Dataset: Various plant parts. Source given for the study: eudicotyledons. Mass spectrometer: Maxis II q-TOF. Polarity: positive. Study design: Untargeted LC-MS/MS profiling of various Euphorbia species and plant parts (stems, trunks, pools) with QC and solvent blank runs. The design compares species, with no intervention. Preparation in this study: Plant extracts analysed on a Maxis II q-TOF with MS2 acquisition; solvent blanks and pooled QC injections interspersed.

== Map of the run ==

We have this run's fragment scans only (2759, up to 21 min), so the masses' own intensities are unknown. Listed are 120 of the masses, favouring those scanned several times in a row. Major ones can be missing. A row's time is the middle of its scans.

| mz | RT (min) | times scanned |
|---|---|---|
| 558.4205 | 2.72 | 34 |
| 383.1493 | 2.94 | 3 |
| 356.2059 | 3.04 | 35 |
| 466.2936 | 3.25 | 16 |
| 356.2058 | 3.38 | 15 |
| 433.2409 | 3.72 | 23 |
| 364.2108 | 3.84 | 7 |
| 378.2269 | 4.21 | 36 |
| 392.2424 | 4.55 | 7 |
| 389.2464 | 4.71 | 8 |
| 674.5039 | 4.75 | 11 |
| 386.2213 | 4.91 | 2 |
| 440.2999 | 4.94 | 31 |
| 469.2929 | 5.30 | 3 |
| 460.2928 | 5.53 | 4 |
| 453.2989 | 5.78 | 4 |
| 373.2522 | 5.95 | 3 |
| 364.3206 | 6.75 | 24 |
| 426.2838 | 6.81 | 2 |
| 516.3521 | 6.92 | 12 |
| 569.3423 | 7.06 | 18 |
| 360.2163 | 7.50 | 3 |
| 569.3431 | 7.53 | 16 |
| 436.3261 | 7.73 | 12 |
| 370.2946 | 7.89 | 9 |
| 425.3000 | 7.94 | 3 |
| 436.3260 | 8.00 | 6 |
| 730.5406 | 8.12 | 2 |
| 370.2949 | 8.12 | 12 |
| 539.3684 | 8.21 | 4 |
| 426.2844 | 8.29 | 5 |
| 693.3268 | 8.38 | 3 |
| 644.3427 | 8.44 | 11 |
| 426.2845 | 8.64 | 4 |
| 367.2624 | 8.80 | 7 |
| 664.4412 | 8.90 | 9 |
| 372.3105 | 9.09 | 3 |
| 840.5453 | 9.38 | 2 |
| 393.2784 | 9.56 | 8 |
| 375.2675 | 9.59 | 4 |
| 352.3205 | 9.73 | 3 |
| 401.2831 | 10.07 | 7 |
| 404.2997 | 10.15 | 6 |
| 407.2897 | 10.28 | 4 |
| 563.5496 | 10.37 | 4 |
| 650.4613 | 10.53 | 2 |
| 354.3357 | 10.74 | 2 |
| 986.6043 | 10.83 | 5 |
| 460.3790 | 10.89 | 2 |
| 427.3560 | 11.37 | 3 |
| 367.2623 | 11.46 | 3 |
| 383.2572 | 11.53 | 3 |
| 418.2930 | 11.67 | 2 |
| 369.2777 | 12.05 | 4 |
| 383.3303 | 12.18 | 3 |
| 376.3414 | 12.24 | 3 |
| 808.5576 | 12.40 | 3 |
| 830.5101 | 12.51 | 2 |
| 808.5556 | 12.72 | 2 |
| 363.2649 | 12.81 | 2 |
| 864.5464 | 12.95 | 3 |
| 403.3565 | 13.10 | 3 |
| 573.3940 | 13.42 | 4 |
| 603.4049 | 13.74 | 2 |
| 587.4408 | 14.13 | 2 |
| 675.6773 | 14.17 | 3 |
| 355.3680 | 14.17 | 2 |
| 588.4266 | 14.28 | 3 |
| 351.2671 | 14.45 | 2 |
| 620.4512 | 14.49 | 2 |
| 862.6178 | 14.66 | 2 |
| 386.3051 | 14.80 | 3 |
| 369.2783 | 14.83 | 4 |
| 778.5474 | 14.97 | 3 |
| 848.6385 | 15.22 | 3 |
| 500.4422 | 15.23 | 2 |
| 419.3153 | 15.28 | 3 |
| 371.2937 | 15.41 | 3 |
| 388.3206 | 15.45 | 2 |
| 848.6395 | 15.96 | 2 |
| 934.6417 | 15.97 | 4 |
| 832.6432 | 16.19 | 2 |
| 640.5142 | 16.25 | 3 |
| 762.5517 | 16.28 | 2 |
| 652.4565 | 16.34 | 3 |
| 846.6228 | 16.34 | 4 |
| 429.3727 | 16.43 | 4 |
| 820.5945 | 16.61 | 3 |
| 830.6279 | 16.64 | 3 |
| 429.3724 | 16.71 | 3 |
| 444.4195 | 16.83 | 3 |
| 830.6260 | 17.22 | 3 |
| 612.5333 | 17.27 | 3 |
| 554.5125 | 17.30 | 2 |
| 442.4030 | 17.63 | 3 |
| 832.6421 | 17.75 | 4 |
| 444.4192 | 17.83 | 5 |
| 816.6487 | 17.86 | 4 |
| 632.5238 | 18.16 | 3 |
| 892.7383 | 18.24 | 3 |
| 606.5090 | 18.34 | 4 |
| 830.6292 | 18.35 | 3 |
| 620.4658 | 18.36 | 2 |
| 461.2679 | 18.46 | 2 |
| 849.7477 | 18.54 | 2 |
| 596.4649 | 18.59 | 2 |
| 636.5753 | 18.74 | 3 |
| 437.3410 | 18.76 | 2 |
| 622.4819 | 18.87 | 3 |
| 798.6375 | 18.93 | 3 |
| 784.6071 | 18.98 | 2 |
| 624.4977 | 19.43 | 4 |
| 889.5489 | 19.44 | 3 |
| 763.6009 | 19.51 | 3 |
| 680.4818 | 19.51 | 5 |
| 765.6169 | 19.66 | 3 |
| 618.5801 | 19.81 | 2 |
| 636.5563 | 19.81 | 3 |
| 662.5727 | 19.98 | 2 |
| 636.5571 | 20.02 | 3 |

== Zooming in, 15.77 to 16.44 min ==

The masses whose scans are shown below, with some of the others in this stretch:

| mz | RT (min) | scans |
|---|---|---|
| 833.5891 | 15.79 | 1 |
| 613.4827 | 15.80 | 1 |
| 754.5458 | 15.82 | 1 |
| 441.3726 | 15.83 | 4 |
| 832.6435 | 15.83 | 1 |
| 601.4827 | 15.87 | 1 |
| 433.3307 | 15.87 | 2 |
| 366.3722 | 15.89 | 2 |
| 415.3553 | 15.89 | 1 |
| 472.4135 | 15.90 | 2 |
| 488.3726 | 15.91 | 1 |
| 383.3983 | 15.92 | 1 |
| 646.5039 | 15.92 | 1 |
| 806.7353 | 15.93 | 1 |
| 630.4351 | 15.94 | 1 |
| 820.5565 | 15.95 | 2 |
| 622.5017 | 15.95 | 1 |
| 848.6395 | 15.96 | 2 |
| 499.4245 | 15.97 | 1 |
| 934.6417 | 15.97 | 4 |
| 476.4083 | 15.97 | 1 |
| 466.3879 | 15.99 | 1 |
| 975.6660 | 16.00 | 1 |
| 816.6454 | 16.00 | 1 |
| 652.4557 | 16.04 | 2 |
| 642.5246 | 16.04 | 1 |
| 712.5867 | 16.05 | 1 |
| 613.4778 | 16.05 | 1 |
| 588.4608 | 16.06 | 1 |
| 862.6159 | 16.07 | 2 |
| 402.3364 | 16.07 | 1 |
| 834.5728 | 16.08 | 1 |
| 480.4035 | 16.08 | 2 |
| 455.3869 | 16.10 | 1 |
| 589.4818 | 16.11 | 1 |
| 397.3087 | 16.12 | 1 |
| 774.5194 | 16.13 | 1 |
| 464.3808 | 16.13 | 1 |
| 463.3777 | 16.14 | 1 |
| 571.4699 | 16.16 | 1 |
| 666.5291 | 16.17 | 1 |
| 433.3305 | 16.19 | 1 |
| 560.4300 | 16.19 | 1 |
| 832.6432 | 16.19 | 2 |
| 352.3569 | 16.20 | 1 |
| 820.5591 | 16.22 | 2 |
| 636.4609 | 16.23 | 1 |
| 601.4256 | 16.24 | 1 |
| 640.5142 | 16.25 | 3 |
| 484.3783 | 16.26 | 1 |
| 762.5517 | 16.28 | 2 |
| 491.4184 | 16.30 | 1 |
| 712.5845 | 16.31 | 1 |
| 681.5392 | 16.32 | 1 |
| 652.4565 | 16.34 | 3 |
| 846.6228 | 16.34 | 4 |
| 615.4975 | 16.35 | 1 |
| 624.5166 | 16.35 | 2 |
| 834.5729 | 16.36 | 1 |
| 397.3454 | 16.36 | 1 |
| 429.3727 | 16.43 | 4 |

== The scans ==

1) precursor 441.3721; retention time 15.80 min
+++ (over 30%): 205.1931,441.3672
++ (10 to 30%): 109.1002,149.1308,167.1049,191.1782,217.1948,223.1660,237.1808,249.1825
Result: By mass alone: 109.1002 C8H13+. No confident formula. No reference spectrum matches.

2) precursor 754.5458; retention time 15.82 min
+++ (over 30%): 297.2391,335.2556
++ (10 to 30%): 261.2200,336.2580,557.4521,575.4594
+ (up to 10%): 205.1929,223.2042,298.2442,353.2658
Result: MGDG 15:1_18:3, C42H72O10, [M+NH4]+; monogalactosyldiacylglycerol by its class-specific fragments. Chain lengths come from the fragments; sn-positions and double-bond positions are open.
Annotated peaks: 223.2042 C15H27O+; 261.2200 C18H29O+; 335.2556 C21H35O3+; 353.2658 C21H37O4+; 557.4521 C36H61O4+ loss of C6H15NO6

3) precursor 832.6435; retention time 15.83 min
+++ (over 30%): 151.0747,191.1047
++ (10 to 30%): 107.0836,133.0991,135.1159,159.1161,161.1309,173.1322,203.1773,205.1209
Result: Ion formula probably C53H86NO6+.
Annotated peaks: 151.0747 C9H11O2+; 159.1161 C12H15+; 205.1209 C13H17O2+

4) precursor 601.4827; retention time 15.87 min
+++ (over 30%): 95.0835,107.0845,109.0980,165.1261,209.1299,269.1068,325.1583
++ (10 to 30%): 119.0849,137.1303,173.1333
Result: Ion formula probably C38H65O5+. Some main peaks are unassigned, so the spectrum may be mixed.

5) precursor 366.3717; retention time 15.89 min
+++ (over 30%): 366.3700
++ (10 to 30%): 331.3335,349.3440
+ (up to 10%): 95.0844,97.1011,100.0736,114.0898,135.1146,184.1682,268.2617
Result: Likely formula C24H47NO ([M+H]+, ion C24H48NO+). Class: Fatty Acyls.
Annotated peaks: 95.0844 C7H11+; 97.1011 C7H13+; 184.1682 C11H22NO+ loss of C13H26; 268.2617 C17H34NO+ loss of C7H14; 331.3335 C24H43+ loss of H2O + NH3; 349.3440 C24H45O+ loss of NH3; 366.3700 C24H48NO+ (precursor)

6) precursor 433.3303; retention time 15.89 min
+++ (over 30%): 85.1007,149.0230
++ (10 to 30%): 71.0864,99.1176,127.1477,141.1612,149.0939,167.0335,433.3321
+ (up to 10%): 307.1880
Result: The ion is C27H45O4+. This scan alone may not settle the call.
Annotated peaks: 85.1007 C6H13+; 127.1477 C9H19+; 149.0230 C8H5O3+; 167.0335 C8H7O4+; 307.1880 C18H27O4+ loss of C9H18; 433.3321 C27H45O4+ (precursor)

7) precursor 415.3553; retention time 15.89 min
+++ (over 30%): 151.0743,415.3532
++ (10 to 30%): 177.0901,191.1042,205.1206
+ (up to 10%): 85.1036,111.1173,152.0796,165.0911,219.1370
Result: Ion formula probably C28H47O2+. Class: Prenol lipids.
Ranked candidates for C28H46O2 [M+H]+: CC(C)=CCCC(C)CCCC(C)CCCC1(C)CCc2cc(O)c(C)c(C)c2O1, p=0.28; CC(C)=CCCC(C)CCCC(C)CCCC1(C)CCc2c(C)c(O)cc(C)c2O1, p=0.13; other, p=0.59
Annotated peaks: 151.0743 C9H11O2+; 165.0911 C10H13O2+; 177.0901 C11H13O2+; 205.1206 C13H17O2+; 219.1370 C14H19O2+ loss of C14H28; 415.3532 C28H47O2+ (precursor)

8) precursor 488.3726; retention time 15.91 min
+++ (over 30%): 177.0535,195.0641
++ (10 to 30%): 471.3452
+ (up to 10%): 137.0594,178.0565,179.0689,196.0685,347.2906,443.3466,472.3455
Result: Likely formula C30H46O4 ([M+NH4]+, ion C30H50NO4+).
Annotated peaks: 137.0594 C8H9O2+; 177.0535 C10H9O3+; 195.0641 C10H11O4+; 471.3452 C30H47O4+ loss of NH3

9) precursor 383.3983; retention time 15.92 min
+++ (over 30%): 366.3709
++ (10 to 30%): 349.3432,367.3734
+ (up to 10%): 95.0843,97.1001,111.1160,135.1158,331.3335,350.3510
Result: Comes out with scan 5, and together they fit one molecule, C24H47NO, as [M+H]+ there and [M+NH4]+ here. The ion is then C24H51N2O+.
Annotated peaks: 366.3709 C24H48NO+ loss of NH3

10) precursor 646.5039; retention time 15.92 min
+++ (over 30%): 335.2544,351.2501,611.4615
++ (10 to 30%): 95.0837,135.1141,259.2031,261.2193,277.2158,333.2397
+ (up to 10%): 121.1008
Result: No confident formula. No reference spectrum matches.

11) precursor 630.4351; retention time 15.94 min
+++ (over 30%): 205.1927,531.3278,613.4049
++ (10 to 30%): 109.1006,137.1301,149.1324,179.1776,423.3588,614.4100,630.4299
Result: By mass alone: 109.1006 C8H13+. No confident formula. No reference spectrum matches.

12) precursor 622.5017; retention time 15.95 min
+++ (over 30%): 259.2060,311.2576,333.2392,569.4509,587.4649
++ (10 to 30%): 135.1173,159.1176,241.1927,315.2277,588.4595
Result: The ion is C37H68NO6+. Class: Glycerolipids.
Annotated peaks: 259.2060 C18H27O+; 311.2576 C19H35O3+; 587.4649 C37H63O5+ loss of H2O + NH3; 588.4595 C36H62NO5+

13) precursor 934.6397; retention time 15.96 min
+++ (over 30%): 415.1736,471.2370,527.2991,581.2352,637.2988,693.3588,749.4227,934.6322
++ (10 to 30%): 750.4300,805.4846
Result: Tentatively CC(C)(C)c1cc(CCC(=O)OCC(CO)(COC(=O)CCc2cc(C(C)(C)C)c(O)c(C(C)(C)C)c2)COC(=O)CCc2cc(C(C)(C)C)c(O)c(C(C)(C)C)c2)cc(C(C)(C)C)c1O (C56H84O10, [M+NH4]+).
Annotated peaks: 415.1736 C23H27O7+; 471.2370 C27H35O7+; 527.2991 C31H43O7+; 581.2352 C32H37O10+; 637.2988 C36H45O10+; 693.3588 C40H53O10+; 749.4227 C44H61O10+ loss of C12H27N; 750.4300 C44H62O10+•; 805.4846 C48H69O10+ loss of C8H19N; 934.6322 C56H88NO10+ (precursor)

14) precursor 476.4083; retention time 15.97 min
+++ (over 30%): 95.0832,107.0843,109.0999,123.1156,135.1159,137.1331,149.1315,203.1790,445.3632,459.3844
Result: Ion formula probably C30H54NO3+. This ion alone may not settle the call.

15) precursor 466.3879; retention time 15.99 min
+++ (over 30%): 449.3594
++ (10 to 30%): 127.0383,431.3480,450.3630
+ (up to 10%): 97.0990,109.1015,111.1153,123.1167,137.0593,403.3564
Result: Ion formula probably C28H52NO4+. This ion alone may not settle the call.
Annotated peaks: 109.1015 C8H13+; 127.0383 C6H7O3+; 137.0593 C8H9O2+; 403.3564 C27H47O2+ loss of CH5NO2; 449.3594 C28H49O4+ loss of NH3

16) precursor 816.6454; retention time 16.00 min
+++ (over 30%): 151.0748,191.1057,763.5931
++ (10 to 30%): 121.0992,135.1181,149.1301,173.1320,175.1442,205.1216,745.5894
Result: No confident formula. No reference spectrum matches.

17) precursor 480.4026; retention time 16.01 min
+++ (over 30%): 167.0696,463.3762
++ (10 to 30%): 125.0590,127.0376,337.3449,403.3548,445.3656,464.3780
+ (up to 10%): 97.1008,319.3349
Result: The ion is C29H54NO4+.
Annotated peaks: 97.1008 C7H13+; 125.0590 C7H9O2+; 127.0376 C6H7O3+; 167.0696 C9H11O3+; 319.3349 C23H43+ loss of C6H11NO4; 337.3449 C23H45O+ loss of C6H9NO3; 403.3548 C27H47O2+ loss of C2H7NO2; 445.3656 C29H49O3+ loss of H2O + NH3; 463.3762 C29H51O4+ loss of NH3

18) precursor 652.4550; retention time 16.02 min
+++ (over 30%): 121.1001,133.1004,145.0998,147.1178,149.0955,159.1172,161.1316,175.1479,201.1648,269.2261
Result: Likely formula C40H58O6 ([M+NH4]+, ion C40H62NO6+).
Annotated peaks: 145.0998 C11H13+; 149.0955 C10H13O+; 159.1172 C12H15+; 269.2261 C20H29+

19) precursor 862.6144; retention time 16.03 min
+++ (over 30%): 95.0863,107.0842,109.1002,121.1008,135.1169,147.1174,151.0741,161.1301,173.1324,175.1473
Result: By mass alone: 109.1002 C8H13+. No confident formula. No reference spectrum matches.

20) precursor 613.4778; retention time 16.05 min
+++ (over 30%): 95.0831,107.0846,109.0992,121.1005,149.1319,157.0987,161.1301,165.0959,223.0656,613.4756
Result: By mass alone: 107.0846 C8H11+. No confident formula. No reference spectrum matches.

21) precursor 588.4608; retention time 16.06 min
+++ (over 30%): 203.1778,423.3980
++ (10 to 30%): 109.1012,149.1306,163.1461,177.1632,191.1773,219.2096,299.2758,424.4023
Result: Ion formula probably C36H62NO5+.
Annotated peaks: 109.1012 C8H13+; 177.1632 C13H21+; 203.1778 C15H23+; 219.2096 C16H27+; 423.3980 C31H51+ loss of C5H11NO5

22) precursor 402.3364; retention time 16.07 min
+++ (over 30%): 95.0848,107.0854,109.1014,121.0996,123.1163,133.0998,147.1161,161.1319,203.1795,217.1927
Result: The ion is C26H44NO2+.
Annotated peaks: 95.0848 C7H11+; 107.0854 C8H11+; 109.1014 C8H13+; 203.1795 C15H23+ loss of C11H21NO2

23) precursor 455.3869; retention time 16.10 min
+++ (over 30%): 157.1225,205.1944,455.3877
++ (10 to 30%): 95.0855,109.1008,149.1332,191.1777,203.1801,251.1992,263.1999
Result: The ion is C31H51O2+.
Annotated peaks: 95.0855 C7H11+; 109.1008 C8H13+; 157.1225 C9H17O2+; 191.1777 C14H23+; 205.1944 C15H25+; 251.1992 C16H27O2+; 263.1999 C17H27O2+ loss of C14H24; 455.3877 C31H51O2+ (precursor)

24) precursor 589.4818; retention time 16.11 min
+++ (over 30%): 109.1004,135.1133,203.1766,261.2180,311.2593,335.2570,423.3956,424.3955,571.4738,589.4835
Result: The ion is C37H65O5+.

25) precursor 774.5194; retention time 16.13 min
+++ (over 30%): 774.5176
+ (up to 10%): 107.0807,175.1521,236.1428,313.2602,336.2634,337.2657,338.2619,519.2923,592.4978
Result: By mass alone: 107.0807 C3H11N2O2+. No confident formula. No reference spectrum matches.

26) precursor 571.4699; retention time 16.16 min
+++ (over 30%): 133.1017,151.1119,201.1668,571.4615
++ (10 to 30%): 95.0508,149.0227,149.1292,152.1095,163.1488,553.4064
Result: Ion formula probably C37H63O4+. This ion alone may not settle the call.
Annotated peaks: 149.0227 C8H5O3+; 151.1119 C10H15O+

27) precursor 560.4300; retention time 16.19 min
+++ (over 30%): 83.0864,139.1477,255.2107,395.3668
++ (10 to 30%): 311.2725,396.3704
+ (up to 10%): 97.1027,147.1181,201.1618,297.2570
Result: Ion formula probably C34H58NO5+.
Annotated peaks: 139.1477 C10H19+; 255.2107 C19H27+; 297.2570 C22H33+; 311.2725 C23H35+; 395.3668 C29H47+ loss of C5H11NO5

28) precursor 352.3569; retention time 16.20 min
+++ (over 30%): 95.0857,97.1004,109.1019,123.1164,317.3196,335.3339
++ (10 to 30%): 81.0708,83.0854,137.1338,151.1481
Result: The ion is C23H46NO+.
Annotated peaks: 83.0854 C6H11+; 95.0857 C7H11+; 97.1004 C7H13+; 151.1481 C11H19+; 317.3196 C23H41+ loss of H2O + NH3

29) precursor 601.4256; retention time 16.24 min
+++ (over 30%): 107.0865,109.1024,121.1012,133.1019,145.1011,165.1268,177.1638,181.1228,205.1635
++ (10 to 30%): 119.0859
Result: By mass alone: 165.1268 C11H17O+, 145.1011 C11H13+. No confident formula. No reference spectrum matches.

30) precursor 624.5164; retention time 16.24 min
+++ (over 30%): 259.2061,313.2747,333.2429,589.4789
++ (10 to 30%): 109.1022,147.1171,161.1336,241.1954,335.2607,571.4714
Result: Ion formula probably C37H70NO6+. Class: Glycerolipids.
Annotated peaks: 313.2747 C22H35N+•; 333.2429 C24H31N+•; 335.2607 C24H33N+•; 571.4714 C37H63O4+ loss of 2 H2O + NH3; 589.4789 C37H65O5+ loss of H2O + NH3

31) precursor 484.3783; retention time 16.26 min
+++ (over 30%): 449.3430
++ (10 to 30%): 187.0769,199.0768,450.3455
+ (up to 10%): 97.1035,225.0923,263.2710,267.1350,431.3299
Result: Ion formula probably C31H50NO3+. This scan alone may not settle the call.

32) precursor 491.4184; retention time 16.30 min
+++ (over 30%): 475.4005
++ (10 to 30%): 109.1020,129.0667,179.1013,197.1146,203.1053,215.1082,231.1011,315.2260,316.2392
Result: Candidate ion formulas, none certain: C30H55N2O3+, score 0.12. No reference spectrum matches.

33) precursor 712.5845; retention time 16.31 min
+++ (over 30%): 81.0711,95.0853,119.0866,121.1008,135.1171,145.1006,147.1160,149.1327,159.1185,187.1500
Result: Ion formula probably C45H78NO5+. This scan alone may not settle the call.

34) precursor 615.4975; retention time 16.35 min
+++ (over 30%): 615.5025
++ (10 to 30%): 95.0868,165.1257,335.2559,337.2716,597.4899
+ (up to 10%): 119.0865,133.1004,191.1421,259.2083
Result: No confident formula. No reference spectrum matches.

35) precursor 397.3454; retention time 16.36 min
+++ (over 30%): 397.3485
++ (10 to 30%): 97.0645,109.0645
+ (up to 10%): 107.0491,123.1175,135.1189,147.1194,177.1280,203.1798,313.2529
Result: By mass alone: 109.0645 C7H9O+, 107.0491 C7H7O+, 97.0645 C6H9O+. No confident formula. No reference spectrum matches.

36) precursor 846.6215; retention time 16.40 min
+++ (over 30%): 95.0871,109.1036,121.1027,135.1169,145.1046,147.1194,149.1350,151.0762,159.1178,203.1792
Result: No confident formula. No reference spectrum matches.

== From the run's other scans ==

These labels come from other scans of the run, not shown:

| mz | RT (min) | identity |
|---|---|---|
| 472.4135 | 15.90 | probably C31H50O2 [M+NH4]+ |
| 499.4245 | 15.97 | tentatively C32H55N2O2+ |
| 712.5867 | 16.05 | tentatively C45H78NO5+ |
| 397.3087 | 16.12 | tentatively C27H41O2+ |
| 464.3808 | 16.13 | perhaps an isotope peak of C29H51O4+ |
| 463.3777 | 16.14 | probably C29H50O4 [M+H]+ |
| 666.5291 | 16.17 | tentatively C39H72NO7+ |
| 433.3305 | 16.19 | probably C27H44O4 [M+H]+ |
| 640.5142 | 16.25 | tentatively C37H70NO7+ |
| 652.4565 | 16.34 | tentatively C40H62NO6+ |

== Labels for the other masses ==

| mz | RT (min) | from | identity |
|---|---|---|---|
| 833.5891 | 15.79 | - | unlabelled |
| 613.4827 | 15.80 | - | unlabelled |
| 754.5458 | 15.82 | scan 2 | MGDG 15:1_18:3, C42H72O10 [M+NH4]+ |
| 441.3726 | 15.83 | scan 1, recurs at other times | unlabelled (perhaps background, or a peak's tail) |
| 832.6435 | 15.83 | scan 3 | tentatively C53H86NO6+ |
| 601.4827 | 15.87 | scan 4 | tentatively C38H65O5+ (the spectrum may be mixed) |
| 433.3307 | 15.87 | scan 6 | probably C27H45O4+ |
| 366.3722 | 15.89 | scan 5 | probably C24H47NO [M+H]+ |
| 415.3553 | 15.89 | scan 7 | tentatively C28H47O2+ |
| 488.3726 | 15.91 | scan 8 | probably C30H46O4 [M+NH4]+ |
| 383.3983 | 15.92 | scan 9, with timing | probably [M+NH4]+ of the molecule that gives 366.3722 (C24H47NO) |
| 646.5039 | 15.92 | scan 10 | unlabelled |
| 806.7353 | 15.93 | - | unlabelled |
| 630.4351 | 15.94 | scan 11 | unlabelled |
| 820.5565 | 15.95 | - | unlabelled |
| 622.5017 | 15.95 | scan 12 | C37H68NO6+ |
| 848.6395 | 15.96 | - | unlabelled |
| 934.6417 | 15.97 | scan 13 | tentatively CC(C)(C)c1cc(CCC(=O)OCC(CO)(COC(=O)CCc2cc(C(C)(C)C)c(O)c(C(C)(C)C)c2)COC(=O)CCc2cc(C(C)(C)C)c(O)c(C(C)(C)C)c2)cc(C(C)(C)C)c1O, C56H84O10 [M+NH4]+, usually a lab contaminant |
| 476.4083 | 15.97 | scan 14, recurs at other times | tentatively C30H54NO3+ (perhaps background, or a peak's tail) |
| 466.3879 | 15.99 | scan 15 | tentatively C28H52NO4+ |
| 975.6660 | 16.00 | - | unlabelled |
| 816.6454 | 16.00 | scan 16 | unlabelled |
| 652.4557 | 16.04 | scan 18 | probably C40H58O6 [M+NH4]+ |
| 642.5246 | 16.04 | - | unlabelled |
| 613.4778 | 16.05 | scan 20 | unlabelled |
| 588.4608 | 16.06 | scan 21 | tentatively C36H62NO5+ |
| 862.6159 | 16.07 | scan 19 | unlabelled |
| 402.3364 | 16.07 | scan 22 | C26H44NO2+ |
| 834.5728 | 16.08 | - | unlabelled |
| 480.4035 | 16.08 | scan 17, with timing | probably [M+NH4]+ of the molecule that gives 463.3777 (C29H50O4) |
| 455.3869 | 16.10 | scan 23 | C31H51O2+ |
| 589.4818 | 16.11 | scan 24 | probably C37H65O5+ |
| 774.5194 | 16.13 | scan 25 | unlabelled |
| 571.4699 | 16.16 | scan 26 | tentatively C37H63O4+ |
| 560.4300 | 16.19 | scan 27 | tentatively C34H58NO5+ |
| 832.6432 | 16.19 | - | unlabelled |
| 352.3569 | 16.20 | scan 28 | C23H46NO+ |
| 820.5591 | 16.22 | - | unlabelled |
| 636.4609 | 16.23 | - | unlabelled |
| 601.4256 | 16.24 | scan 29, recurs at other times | unlabelled (perhaps background, or a peak's tail) |
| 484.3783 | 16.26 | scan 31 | tentatively C31H50NO3+ |
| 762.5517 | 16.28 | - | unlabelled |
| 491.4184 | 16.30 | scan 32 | unlabelled |
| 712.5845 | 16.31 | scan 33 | tentatively C45H78NO5+ |
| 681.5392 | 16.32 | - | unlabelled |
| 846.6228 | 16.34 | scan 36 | unlabelled |
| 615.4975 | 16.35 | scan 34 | unlabelled |
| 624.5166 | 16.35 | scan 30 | tentatively C37H70NO6+ |
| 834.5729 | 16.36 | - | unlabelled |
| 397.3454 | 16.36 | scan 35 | unlabelled |
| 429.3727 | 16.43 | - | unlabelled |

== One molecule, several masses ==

- At 15.89 min, 2 masses probably come from one molecule, C24H47NO: 366.3722 [M+H]+ and 383.3983 [M+NH4]+.
- At 16.14 min, 2 masses probably come from one molecule, C29H50O4: 463.3777 [M+H]+ and 480.4035 [M+NH4]+.